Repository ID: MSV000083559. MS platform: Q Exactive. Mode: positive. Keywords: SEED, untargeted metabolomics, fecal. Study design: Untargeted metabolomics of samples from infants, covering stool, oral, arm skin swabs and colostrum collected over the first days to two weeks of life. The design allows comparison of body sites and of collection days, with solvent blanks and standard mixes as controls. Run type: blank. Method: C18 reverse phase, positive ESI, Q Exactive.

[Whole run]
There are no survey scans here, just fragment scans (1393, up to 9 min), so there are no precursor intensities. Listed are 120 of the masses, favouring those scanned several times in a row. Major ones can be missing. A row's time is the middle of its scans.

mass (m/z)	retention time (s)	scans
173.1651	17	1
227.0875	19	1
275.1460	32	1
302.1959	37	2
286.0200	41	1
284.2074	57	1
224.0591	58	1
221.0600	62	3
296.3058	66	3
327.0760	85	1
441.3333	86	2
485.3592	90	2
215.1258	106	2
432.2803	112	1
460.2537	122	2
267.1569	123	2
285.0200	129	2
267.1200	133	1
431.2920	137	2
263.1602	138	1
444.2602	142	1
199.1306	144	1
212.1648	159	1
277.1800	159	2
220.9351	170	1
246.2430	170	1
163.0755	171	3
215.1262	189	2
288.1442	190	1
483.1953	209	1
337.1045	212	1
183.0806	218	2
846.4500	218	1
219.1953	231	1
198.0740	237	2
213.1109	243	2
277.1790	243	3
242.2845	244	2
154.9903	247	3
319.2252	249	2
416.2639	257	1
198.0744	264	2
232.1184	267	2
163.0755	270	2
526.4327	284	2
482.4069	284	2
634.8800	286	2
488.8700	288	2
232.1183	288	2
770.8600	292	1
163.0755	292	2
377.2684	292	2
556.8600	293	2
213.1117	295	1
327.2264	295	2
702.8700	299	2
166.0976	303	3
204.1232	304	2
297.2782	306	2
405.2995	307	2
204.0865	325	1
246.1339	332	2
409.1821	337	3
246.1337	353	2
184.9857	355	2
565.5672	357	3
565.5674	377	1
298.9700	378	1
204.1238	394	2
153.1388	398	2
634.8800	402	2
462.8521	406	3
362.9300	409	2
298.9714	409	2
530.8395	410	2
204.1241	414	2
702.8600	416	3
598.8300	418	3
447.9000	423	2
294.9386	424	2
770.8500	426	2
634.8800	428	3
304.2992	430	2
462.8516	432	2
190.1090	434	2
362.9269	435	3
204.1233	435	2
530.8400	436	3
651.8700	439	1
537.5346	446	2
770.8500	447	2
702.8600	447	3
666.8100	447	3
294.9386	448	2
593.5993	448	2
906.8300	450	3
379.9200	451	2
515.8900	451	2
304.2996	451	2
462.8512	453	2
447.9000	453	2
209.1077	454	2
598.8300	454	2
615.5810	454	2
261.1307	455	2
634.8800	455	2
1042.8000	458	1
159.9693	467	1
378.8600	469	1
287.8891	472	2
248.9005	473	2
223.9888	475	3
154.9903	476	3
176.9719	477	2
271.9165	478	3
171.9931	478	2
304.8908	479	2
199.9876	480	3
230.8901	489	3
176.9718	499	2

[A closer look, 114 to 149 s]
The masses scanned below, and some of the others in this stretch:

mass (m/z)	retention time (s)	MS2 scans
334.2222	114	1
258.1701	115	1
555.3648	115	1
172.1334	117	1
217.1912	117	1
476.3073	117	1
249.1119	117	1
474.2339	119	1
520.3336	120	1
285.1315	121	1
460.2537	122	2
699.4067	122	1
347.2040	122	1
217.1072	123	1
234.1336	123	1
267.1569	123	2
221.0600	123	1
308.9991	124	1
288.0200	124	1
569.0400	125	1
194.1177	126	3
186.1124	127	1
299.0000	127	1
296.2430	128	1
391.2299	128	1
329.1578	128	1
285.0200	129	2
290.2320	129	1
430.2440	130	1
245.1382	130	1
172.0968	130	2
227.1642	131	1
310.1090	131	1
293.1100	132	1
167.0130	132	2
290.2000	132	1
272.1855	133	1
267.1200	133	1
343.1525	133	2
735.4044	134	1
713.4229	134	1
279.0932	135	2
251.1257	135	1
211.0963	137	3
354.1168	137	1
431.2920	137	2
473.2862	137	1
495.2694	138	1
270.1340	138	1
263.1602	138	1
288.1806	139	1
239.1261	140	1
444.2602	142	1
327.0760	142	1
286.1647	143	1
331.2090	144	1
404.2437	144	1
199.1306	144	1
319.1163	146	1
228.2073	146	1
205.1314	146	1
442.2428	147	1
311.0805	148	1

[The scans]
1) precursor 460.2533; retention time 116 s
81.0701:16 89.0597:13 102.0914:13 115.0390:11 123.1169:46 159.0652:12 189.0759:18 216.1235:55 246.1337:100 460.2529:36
Ion C22H38NO9+, likely [M+H]+ of C22H37NO9; structure open. Confidence 0.85.
Assigned peaks: 460.2529 = C22H38NO9+ (precursor) | 246.1337 = C11H20NO5+ | 216.1235 = C10H18NO4+ | 189.0759 = C8H13O5+ | 159.0652 = C7H11O4+ | 123.1169 = C9H15+ | 115.0390 = C5H7O3+ | 102.0914 = C5H12NO+ | 89.0597 = C4H9O2+ | 81.0701 = C6H9+
Possible structures for C22H37NO9 [M+H]+ (probability): COC(=O)CCC(=O)OC1CC(C)(C)N(CCOC(=O)CCC(=O)OCCO)C(C)(C)C1 (in silico), p=20% | other, p=80%

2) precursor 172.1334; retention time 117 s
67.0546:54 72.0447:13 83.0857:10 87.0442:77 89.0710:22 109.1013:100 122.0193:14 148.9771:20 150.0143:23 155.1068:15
Ion C9H18NO2+, likely [M+NH4]+ of C9H14O2; structure open. Confidence 0.85.
Assigned peaks: 155.1068 = C9H15O2+ (NH3 lost) | 109.1013 = C8H13+ (CH5NO2 lost) | 87.0442 = C4H7O2+ (C5H11N lost) | 83.0857 = C6H11+ (C3H7NO2 lost) | 67.0546 = C5H7+

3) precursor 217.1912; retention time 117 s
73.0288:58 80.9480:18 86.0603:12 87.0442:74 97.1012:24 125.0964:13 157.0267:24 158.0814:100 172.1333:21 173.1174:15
Mass differences fit C2H7N to 172.1333. By mass alone: 97.1012 C7H13+, 87.0442 C4H7O2+, 86.0603 C4H8NO+, 73.0288 C3H5O2+. Formula: undetermined. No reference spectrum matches.

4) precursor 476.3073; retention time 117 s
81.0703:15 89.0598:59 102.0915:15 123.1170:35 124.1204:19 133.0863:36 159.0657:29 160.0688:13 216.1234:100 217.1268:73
Best ion formula, uncertain: C20H46NO11+. A better scan would help confirm this. Confidence 0.74.
Assigned peaks: 216.1234 = C10H18NO4+ | 159.0657 = C7H11O4+ | 133.0863 = C6H13O3+ | 123.1170 = C9H15+ | 89.0598 = C4H9O2+ | 81.0703 = C6H9+

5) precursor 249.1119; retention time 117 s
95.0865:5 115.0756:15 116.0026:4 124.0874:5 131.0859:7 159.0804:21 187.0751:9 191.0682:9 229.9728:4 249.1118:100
Best ion formula, uncertain: C14H17O4+. Confidence 0.64.
Assigned peaks: 249.1118 = C14H17O4+ (precursor) | 187.0751 = C12H11O2+ (C2H6O2 lost) | 159.0804 = C11H11O+ (C3H6O3 lost) | 131.0859 = C10H11+ | 115.0756 = C6H11O2+ | 95.0865 = C7H11+

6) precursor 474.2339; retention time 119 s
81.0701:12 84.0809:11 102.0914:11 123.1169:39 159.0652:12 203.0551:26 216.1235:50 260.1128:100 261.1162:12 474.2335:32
Best ion formula, uncertain: C22H36NO10+. Confidence 0.70.
Assigned peaks: 474.2335 = C22H36NO10+ (precursor) | 260.1128 = C11H18NO6+ | 216.1235 = C10H18NO4+ | 203.0551 = C8H11O6+ | 159.0652 = C7H11O4+ | 123.1169 = C9H15+ | 102.0914 = C5H12NO+ | 84.0809 = C5H10N+ | 81.0701 = C6H9+

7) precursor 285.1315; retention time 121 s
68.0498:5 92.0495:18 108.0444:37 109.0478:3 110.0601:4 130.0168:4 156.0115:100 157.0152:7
Best ion formula, uncertain: C12H22NaO6+. This ion alone may not settle the call. Much of the strong signal is not assigned to this ion.

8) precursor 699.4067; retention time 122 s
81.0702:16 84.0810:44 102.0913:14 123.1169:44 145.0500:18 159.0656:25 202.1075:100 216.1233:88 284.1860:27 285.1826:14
By mass alone: 123.1169 C9H15+, 84.0810 C5H10N+, 81.0702 C6H9+. Formula: undetermined. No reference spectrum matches.

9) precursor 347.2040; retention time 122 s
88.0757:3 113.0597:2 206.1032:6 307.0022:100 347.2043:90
The ion is C15H32NaO7+. This ion alone may not settle the call. Much of the strong signal is not assigned to this ion.

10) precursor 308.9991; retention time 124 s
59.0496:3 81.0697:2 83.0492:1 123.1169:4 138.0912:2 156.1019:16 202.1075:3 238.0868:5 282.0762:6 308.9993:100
By mass alone: 59.0496 C3H7O+. Formula: undetermined. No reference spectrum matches.

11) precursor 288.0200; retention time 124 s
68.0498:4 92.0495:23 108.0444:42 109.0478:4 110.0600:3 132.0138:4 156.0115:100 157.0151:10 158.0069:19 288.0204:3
[M+H]+ of C10H10ClN3O3S; best candidate, uncertain: Cc1onc(NS(=O)(=O)c2ccc(N)cc2)c1Cl. Confidence 0.67.
Assigned peaks: 288.0204 = C10H11ClN3O3S+ (precursor) | 156.0115 = C6H6NO2S+ | 108.0444 = C6H6NO+ | 92.0495 = C6H6N+
Possible structures for C10H10ClN3O3S [M+H]+ (probability): Cc1onc(NS(=O)(=O)c2ccc(N)cc2)c1Cl, p=67% | other, p=33%

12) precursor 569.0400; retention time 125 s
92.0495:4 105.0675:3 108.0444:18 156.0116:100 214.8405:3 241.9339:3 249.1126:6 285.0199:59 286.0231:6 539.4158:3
The ion is C20H19Cl2N8O4S2+. Confidence 1.00. Likely class: Benzene and substituted derivatives.
Assigned peaks: 108.0444 = C6H6NO+ | 92.0495 = C6H6N+

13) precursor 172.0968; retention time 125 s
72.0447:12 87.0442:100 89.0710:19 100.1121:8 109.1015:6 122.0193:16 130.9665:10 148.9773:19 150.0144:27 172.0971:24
Best ion formula, uncertain: C8H14NO3+. Confidence 0.72.
Assigned peaks: 172.0971 = C8H14NO3+ (precursor) | 100.1121 = C6H14N+ (C2O3 lost) | 87.0442 = C4H7O2+ (C4H7NO lost) | 72.0447 = C3H6NO+

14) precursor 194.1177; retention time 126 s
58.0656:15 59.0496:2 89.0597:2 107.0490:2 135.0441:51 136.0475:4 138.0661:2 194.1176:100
Tentatively (4-carboxyphenyl)methyl-trimethylazanium, C[N+](C)(C)Cc1ccc(C(=O)O)cc1 or a related isomer (C11H16NO2, [M]+). Confidence 0.52.
Assigned peaks: 194.1176 = C11H16NO2+ (precursor) | 135.0441 = C8H7O2+ (C3H9N lost) | 107.0490 = C7H7O+ (C4H9NO lost) | 58.0656 = C3H8N+
Possible structures for C11H16NO2 [M]+ (probability): (4-carboxyphenyl)methyl-trimethylazanium, C[N+](C)(C)Cc1ccc(C(=O)O)cc1, p=40% | (3-carboxyphenyl)methyl-trimethylazanium, C[N+](C)(C)Cc1cccc(C(=O)O)c1, p=6% | other, p=54%

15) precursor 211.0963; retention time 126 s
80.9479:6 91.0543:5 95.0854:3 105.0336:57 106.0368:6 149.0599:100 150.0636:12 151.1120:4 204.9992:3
Tentatively 2-(2-Hydroxyethoxy)ethyl benzoate, O=C(OCCOCCO)c1ccccc1 or a related isomer (C11H14O4, [M+H]+). Confidence 0.52. Likely class: Benzene and substituted derivatives.
Assigned peaks: 149.0599 = C9H9O2+ (C2H6O2 lost) | 105.0336 = C7H5O+ | 91.0543 = C7H7+
Possible structures for C11H14O4 [M+H]+ (probability): 2-(2-Hydroxyethoxy)ethyl benzoate, O=C(OCCOCCO)c1ccccc1, p=44% | other, p=56%

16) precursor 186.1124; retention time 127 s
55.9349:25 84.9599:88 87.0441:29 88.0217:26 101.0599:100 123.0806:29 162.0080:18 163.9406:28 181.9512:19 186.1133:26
Best ion formula, uncertain: C9H16NO3+. The call may need more than this one scan. Much of the strong signal is not assigned to this ion.

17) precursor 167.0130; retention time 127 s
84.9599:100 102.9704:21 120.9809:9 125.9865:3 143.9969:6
Reads as inorganic or metal-containing ion. Confidence 0.80.

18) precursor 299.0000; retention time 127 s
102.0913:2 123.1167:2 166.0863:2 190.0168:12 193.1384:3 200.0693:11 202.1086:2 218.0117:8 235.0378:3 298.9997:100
Ranked ion formulas (unconfirmed): C10H8ClN4O3S+, score 0.10. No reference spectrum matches.

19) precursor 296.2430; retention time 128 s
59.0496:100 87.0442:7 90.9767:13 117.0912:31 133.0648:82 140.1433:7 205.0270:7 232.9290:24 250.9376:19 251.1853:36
Ion C14H34NO5+, likely [M+NH4]+ of C14H30O5; structure open. A better scan would help confirm this. Confidence 0.71.
Assigned peaks: 251.1853 = C12H27O5+ (C2H7N lost) | 117.0912 = C6H13O2+ | 87.0442 = C4H7O2+ | 59.0496 = C3H7O+
Possible structures for C14H30O5 [M+NH4]+ (probability): CCOCC(C)OCC(C)OCC(C)OCC(C)O, p=25% | 2-[2-[2-(2-ethoxypropoxy)propoxy]propoxy]propan-1-ol, CCOC(C)COC(C)COC(C)COC(C)CO, p=15% | other, p=60%

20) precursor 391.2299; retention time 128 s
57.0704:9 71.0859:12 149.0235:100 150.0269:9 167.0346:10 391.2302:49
By mass alone: 71.0859 C5H11+, 57.0704 C4H9+. Formula: undetermined. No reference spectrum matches.

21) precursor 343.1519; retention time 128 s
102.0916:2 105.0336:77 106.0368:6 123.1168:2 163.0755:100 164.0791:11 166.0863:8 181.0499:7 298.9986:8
[M+H]+ of C20H22O5; best candidate, uncertain: Di(propylene glycol) dibenzoate, CC(COCC(C)OC(=O)c1ccccc1)OC(=O)c1ccccc1. Confidence 0.60. Likely class: Benzene and substituted derivatives.
Assigned peaks: 181.0499 = C9H9O4+ | 163.0755 = C10H11O2+ | 105.0336 = C7H5O+
Possible structures for C20H22O5 [M+H]+ (probability): Di(propylene glycol) dibenzoate, CC(COCC(C)OC(=O)c1ccccc1)OC(=O)c1ccccc1, p=60% | 2-(2-benzoyloxypropoxy)propyl benzoate, CC(COC(=O)c1ccccc1)OCC(C)OC(=O)c1ccccc1, p=11% | 3-(3-benzoyloxypropoxy)propyl benzoate, O=C(OCCCOCCCOC(=O)c1ccccc1)c1ccccc1, p=10% | 2-(1-benzoyloxypropan-2-yloxy)propyl benzoate, CC(COC(=O)c1ccccc1)OC(C)COC(=O)c1ccccc1, p=9% | other, p=10%

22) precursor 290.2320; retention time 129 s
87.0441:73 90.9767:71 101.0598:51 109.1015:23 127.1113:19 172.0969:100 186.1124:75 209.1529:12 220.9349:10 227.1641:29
The ion is C15H32NO4+. A better scan would help confirm this. Much of the strong signal is not assigned to this ion.

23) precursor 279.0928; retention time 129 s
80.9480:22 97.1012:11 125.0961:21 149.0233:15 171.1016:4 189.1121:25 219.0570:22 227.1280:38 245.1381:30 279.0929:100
Best ion formula, uncertain: C18H16OP+. A better scan would help confirm this.

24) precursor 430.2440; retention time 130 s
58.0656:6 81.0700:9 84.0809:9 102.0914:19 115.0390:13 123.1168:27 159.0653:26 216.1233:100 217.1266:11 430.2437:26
Likely COC(=O)CCC(=O)OCCN1C(C)(C)CC(OC(=O)CCC(=O)OC)CC1(C)C (C21H35NO8, [M+H]+). Confidence 0.78. Likely class: Carboxylic acids and derivatives.
Assigned peaks: 430.2437 = C21H36NO8+ (precursor) | 216.1233 = C10H18NO4+ | 159.0653 = C7H11O4+ | 123.1168 = C9H15+ | 115.0390 = C5H7O3+ | 102.0914 = C5H12NO+ | 84.0809 = C5H10N+ tetrahydropyridinium (piperidine type) | 81.0700 = C6H9+ | 58.0656 = C3H8N+
Possible structures for C21H35NO8 [M+H]+ (probability): COC(=O)CCC(=O)OCCN1C(C)(C)CC(OC(=O)CCC(=O)OC)CC1(C)C, p=78% | other, p=22%

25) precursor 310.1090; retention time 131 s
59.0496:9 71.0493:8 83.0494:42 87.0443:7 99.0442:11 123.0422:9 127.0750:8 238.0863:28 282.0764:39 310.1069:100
Ion C18H16NO4+, likely [M+H]+ of C18H15NO4; structure open. Confidence 0.92.
Assigned peaks: 310.1069 = C18H16NO4+ (precursor) | 282.0764 = C16H12NO4+ (C2H4 lost) | 238.0863 = C15H12NO2+ (C3H4O2 lost) | 99.0442 = C5H7O2+ | 87.0443 = C4H7O2+ | 83.0494 = C5H7O+ | 71.0493 = C4H7O+ | 59.0496 = C3H7O+

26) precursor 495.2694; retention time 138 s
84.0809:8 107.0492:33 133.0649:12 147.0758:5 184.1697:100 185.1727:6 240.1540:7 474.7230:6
Best ion formula, uncertain: C25H39N2O8+. This ion alone may not settle the call. Confidence 0.59.
Assigned peaks: 184.1697 = C11H22NO+ | 147.0758 = C5H11N2O3+ | 133.0649 = C9H9O+ | 107.0492 = C7H7O+ | 84.0809 = C5H10N+

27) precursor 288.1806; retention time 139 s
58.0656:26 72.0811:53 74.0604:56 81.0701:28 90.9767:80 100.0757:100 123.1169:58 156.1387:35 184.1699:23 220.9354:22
Likely COC(=O)CCC(=O)OC1CC(C)(C)N(O)C(C)(C)C1 (C14H25NO5, [M+H]+). Confidence 0.71.
Assigned peaks: 184.1699 = C11H22NO+ | 156.1387 = C9H18NO+ | 123.1169 = C9H15+ | 100.0757 = C5H10NO+ | 81.0701 = C6H9+ | 74.0604 = C3H8NO+ | 72.0811 = C4H10N+ | 58.0656 = C3H8N+
Possible structures for C14H25NO5 [M+H]+ (probability): COC(=O)CCC(=O)OC1CC(C)(C)N(O)C(C)(C)C1, p=71% | other, p=29%

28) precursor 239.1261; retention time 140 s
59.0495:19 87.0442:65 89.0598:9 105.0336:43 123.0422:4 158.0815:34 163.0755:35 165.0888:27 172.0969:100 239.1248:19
Ion C13H19O4+, likely [M+H]+ of C13H18O4; structure open. Confidence 0.84. Likely class: Benzene and substituted derivatives.
Assigned peaks: 163.0755 = C10H11O2+ (C3H8O2 lost) | 105.0336 = C7H5O+ | 89.0598 = C4H9O2+ | 87.0442 = C4H7O2+ | 59.0495 = C3H7O+

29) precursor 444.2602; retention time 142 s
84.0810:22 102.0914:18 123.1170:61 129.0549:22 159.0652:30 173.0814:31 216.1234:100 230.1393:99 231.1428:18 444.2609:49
Best ion formula, uncertain: C22H38NO8+. Confidence 0.69.
Assigned peaks: 444.2609 = C22H38NO8+ (precursor) | 230.1393 = C11H20NO4+ | 216.1234 = C10H18NO4+ | 173.0814 = C8H13O4+ | 159.0652 = C7H11O4+ | 129.0549 = C6H9O3+ | 123.1170 = C9H15+ | 102.0914 = C5H12NO+ | 84.0810 = C5H10N+
Possible structures for C22H37NO8 [M+H]+ (probability): CCOC(=O)CCC(=O)OCCN1C(C)(C)CC(OC(=O)CCC(=O)OC)CC1(C)C (in silico), p=12% | other, p=88%

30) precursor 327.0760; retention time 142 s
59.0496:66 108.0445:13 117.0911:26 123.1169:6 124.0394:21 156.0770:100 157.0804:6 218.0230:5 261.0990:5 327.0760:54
Ion C12H15N4O5S+, likely [M+H]+ of C12H14N4O5S; structure open. Confidence 0.98. Likely class: Benzene and substituted derivatives.
Assigned peaks: 327.0760 = C12H15N4O5S+ (precursor) | 261.0990 = C12H13N4O3+ (H2O2S lost) | 218.0230 = C6H8N3O4S+ | 156.0770 = C6H10N3O2+ | 124.0394 = C6H6NO2+ | 123.1169 = C9H15+ | 108.0445 = C6H6NO+ | 59.0496 = C3H7O+
Possible structures for C12H14N4O5S [M+H]+ (probability): COc1cc(NS(=O)(=O)c2ccc(N)c(O)c2)nc(OC)n1 (in silico), p=11% | COc1cc(OC)nc(NS(=O)(=O)c2ccc(N)c(O)c2)n1 (in silico), p=3% | COc1cc(OC)nc(NS(=O)(=O)c2ccc(N)cc2O)n1 (in silico), p=3% | other, p=83%

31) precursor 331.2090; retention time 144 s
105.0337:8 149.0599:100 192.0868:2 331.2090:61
The ion is C15H32NaO6+. This ion alone may not settle the call.

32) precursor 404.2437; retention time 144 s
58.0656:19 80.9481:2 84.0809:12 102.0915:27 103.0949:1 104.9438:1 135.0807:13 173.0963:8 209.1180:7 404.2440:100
Ion C23H34NO5+, likely [M+H]+ of C23H33NO5; structure open. Confidence 1.00. Likely class: Benzene and substituted derivatives.
Assigned peaks: 404.2440 = C23H34NO5+ (precursor) | 209.1180 = C12H17O3+ | 173.0963 = C12H13O+ | 135.0807 = C9H11O+ | 102.0915 = C5H12NO+ | 84.0809 = C5H10N+ | 58.0656 = C3H8N+
Possible structures for C23H33NO5 [M+H]+ (probability): CN(C)CC(O)COc1ccc(C(C)(C)c2ccc(OCC(O)CO)cc2)cc1 (in silico), p=17% | CCNCC(O)COc1ccc(C(C)(C)c2ccc(OCC(O)CO)cc2)cc1 (in silico), p=6% | other, p=77%

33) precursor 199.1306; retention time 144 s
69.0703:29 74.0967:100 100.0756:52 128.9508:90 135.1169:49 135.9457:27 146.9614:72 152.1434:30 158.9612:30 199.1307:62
By mass alone: 74.0967 C4H12N+. Formula: undetermined. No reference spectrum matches.

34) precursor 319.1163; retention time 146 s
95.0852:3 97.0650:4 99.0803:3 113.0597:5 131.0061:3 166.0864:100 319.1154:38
Best ion formula, uncertain: C15H20NaO6+. This ion alone may not settle the call. Much of the strong signal is not assigned to this ion.

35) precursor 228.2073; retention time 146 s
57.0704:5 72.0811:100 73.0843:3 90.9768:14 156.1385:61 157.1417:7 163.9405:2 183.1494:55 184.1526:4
The ion is C12H26N3O+. Confidence 0.92.
Assigned peaks: 183.1494 = C10H19N2O+ (C2H7N lost) | 156.1385 = C9H18NO+ (C3H8N2 lost) | 72.0811 = C4H10N+ | 57.0704 = C4H9+

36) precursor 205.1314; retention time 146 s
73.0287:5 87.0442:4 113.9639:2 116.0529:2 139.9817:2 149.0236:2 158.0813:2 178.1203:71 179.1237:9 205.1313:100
The ion is C10H18N2NaO+. Confidence 0.94.
Assigned peaks: 205.1313 = C10H18N2NaO+ (precursor) | 178.1203 = C9H17NNaO+ (HCN lost)

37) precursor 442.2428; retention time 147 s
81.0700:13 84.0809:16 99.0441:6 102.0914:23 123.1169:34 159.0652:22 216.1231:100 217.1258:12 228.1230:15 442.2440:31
By mass alone: 123.1169 C9H15+, 84.0809 C5H10N+, 81.0700 C6H9+. Formula: undetermined. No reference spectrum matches.

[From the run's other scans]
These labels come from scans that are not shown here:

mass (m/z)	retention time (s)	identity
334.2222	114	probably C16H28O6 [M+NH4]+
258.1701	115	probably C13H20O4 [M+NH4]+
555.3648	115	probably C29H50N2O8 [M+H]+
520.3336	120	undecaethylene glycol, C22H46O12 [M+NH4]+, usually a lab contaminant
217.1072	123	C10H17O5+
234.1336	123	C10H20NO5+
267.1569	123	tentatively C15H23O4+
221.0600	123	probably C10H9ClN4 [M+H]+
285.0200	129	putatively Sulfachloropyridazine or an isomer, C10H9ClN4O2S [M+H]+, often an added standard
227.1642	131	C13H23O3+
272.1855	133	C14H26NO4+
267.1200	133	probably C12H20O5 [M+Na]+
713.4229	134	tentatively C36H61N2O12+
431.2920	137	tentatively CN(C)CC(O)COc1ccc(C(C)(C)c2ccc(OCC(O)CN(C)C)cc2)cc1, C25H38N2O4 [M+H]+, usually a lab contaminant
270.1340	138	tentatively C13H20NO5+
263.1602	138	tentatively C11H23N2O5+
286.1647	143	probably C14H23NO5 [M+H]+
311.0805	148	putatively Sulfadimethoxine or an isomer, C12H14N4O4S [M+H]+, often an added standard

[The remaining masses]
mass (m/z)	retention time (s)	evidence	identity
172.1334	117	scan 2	probably C9H14O2 [M+NH4]+
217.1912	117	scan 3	unlabelled
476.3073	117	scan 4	tentatively C20H46NO11+, in a PEG-type series, so probably a contaminant
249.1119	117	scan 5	tentatively C14H17O4+
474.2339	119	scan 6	tentatively C22H36NO10+
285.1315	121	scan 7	tentatively C12H22NaO6+ (the spectrum may be mixed)
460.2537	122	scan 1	probably C22H37NO9 [M+H]+
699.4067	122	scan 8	unlabelled
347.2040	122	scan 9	probably C15H32NaO7+ (the spectrum may be mixed)
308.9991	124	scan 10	unlabelled
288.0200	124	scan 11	tentatively Cc1onc(NS(=O)(=O)c2ccc(N)cc2)c1Cl, C10H10ClN3O3S [M+H]+, often an added standard
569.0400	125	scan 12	C20H19Cl2N8O4S2+
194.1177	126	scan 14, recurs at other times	tentatively (4-carboxyphenyl)methyl-trimethylazanium or an isomer, C11H16NO2 [M]+, usually a lab contaminant (perhaps background, or a peak's tail)
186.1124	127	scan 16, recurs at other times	tentatively C9H16NO3+ (the spectrum may be mixed) (perhaps background, or a peak's tail)
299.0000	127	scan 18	unlabelled
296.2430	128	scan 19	probably C14H30O5 [M+NH4]+
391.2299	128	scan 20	unlabelled
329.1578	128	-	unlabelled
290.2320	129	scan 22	probably C15H32NO4+ (the spectrum may be mixed)
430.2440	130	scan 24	likely COC(=O)CCC(=O)OCCN1C(C)(C)CC(OC(=O)CCC(=O)OC)CC1(C)C, C21H35NO8 [M+H]+, usually a lab contaminant
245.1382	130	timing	probably [M+H]+ of the molecule that gives 267.1200 (C12H20O5)
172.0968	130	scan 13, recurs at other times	tentatively C8H14NO3+ (perhaps background, or a peak's tail)
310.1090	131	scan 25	probably C18H15NO4 [M+H]+
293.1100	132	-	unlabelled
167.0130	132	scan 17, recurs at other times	probably an inorganic or metal-containing ion (perhaps background, or a peak's tail)
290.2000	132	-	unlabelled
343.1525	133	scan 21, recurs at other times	tentatively Di(propylene glycol) dibenzoate, C20H22O5 [M+H]+, usually a lab contaminant (perhaps background, or a peak's tail)
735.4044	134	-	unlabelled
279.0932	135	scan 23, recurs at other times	tentatively C18H16OP+ (perhaps background, or a peak's tail)
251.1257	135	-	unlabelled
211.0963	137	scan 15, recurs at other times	tentatively 2-(2-Hydroxyethoxy)ethyl benzoate or an isomer, C11H14O4 [M+H]+, usually a lab contaminant (perhaps background, or a peak's tail)
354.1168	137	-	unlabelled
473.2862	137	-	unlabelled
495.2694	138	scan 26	tentatively C25H39N2O8+
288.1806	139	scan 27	likely COC(=O)CCC(=O)OC1CC(C)(C)N(O)C(C)(C)C1, C14H25NO5 [M+H]+, usually a lab contaminant
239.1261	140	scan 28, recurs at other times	probably C13H18O4 [M+H]+ (perhaps background, or a peak's tail)
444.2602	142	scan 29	tentatively C22H38NO8+
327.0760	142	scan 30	probably C12H14N4O5S [M+H]+
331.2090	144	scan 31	probably C15H32NaO6+
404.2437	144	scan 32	probably C23H33NO5 [M+H]+
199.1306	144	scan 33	unlabelled
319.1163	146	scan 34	tentatively C15H20NaO6+ (the spectrum may be mixed)
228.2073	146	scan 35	C12H26N3O+
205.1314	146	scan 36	C10H18N2NaO+
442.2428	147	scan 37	unlabelled

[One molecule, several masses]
- At 133 s, 2 masses probably come from one molecule, C12H20O5: 267.1200 [M+Na]+ and 245.1382 [M+H]+.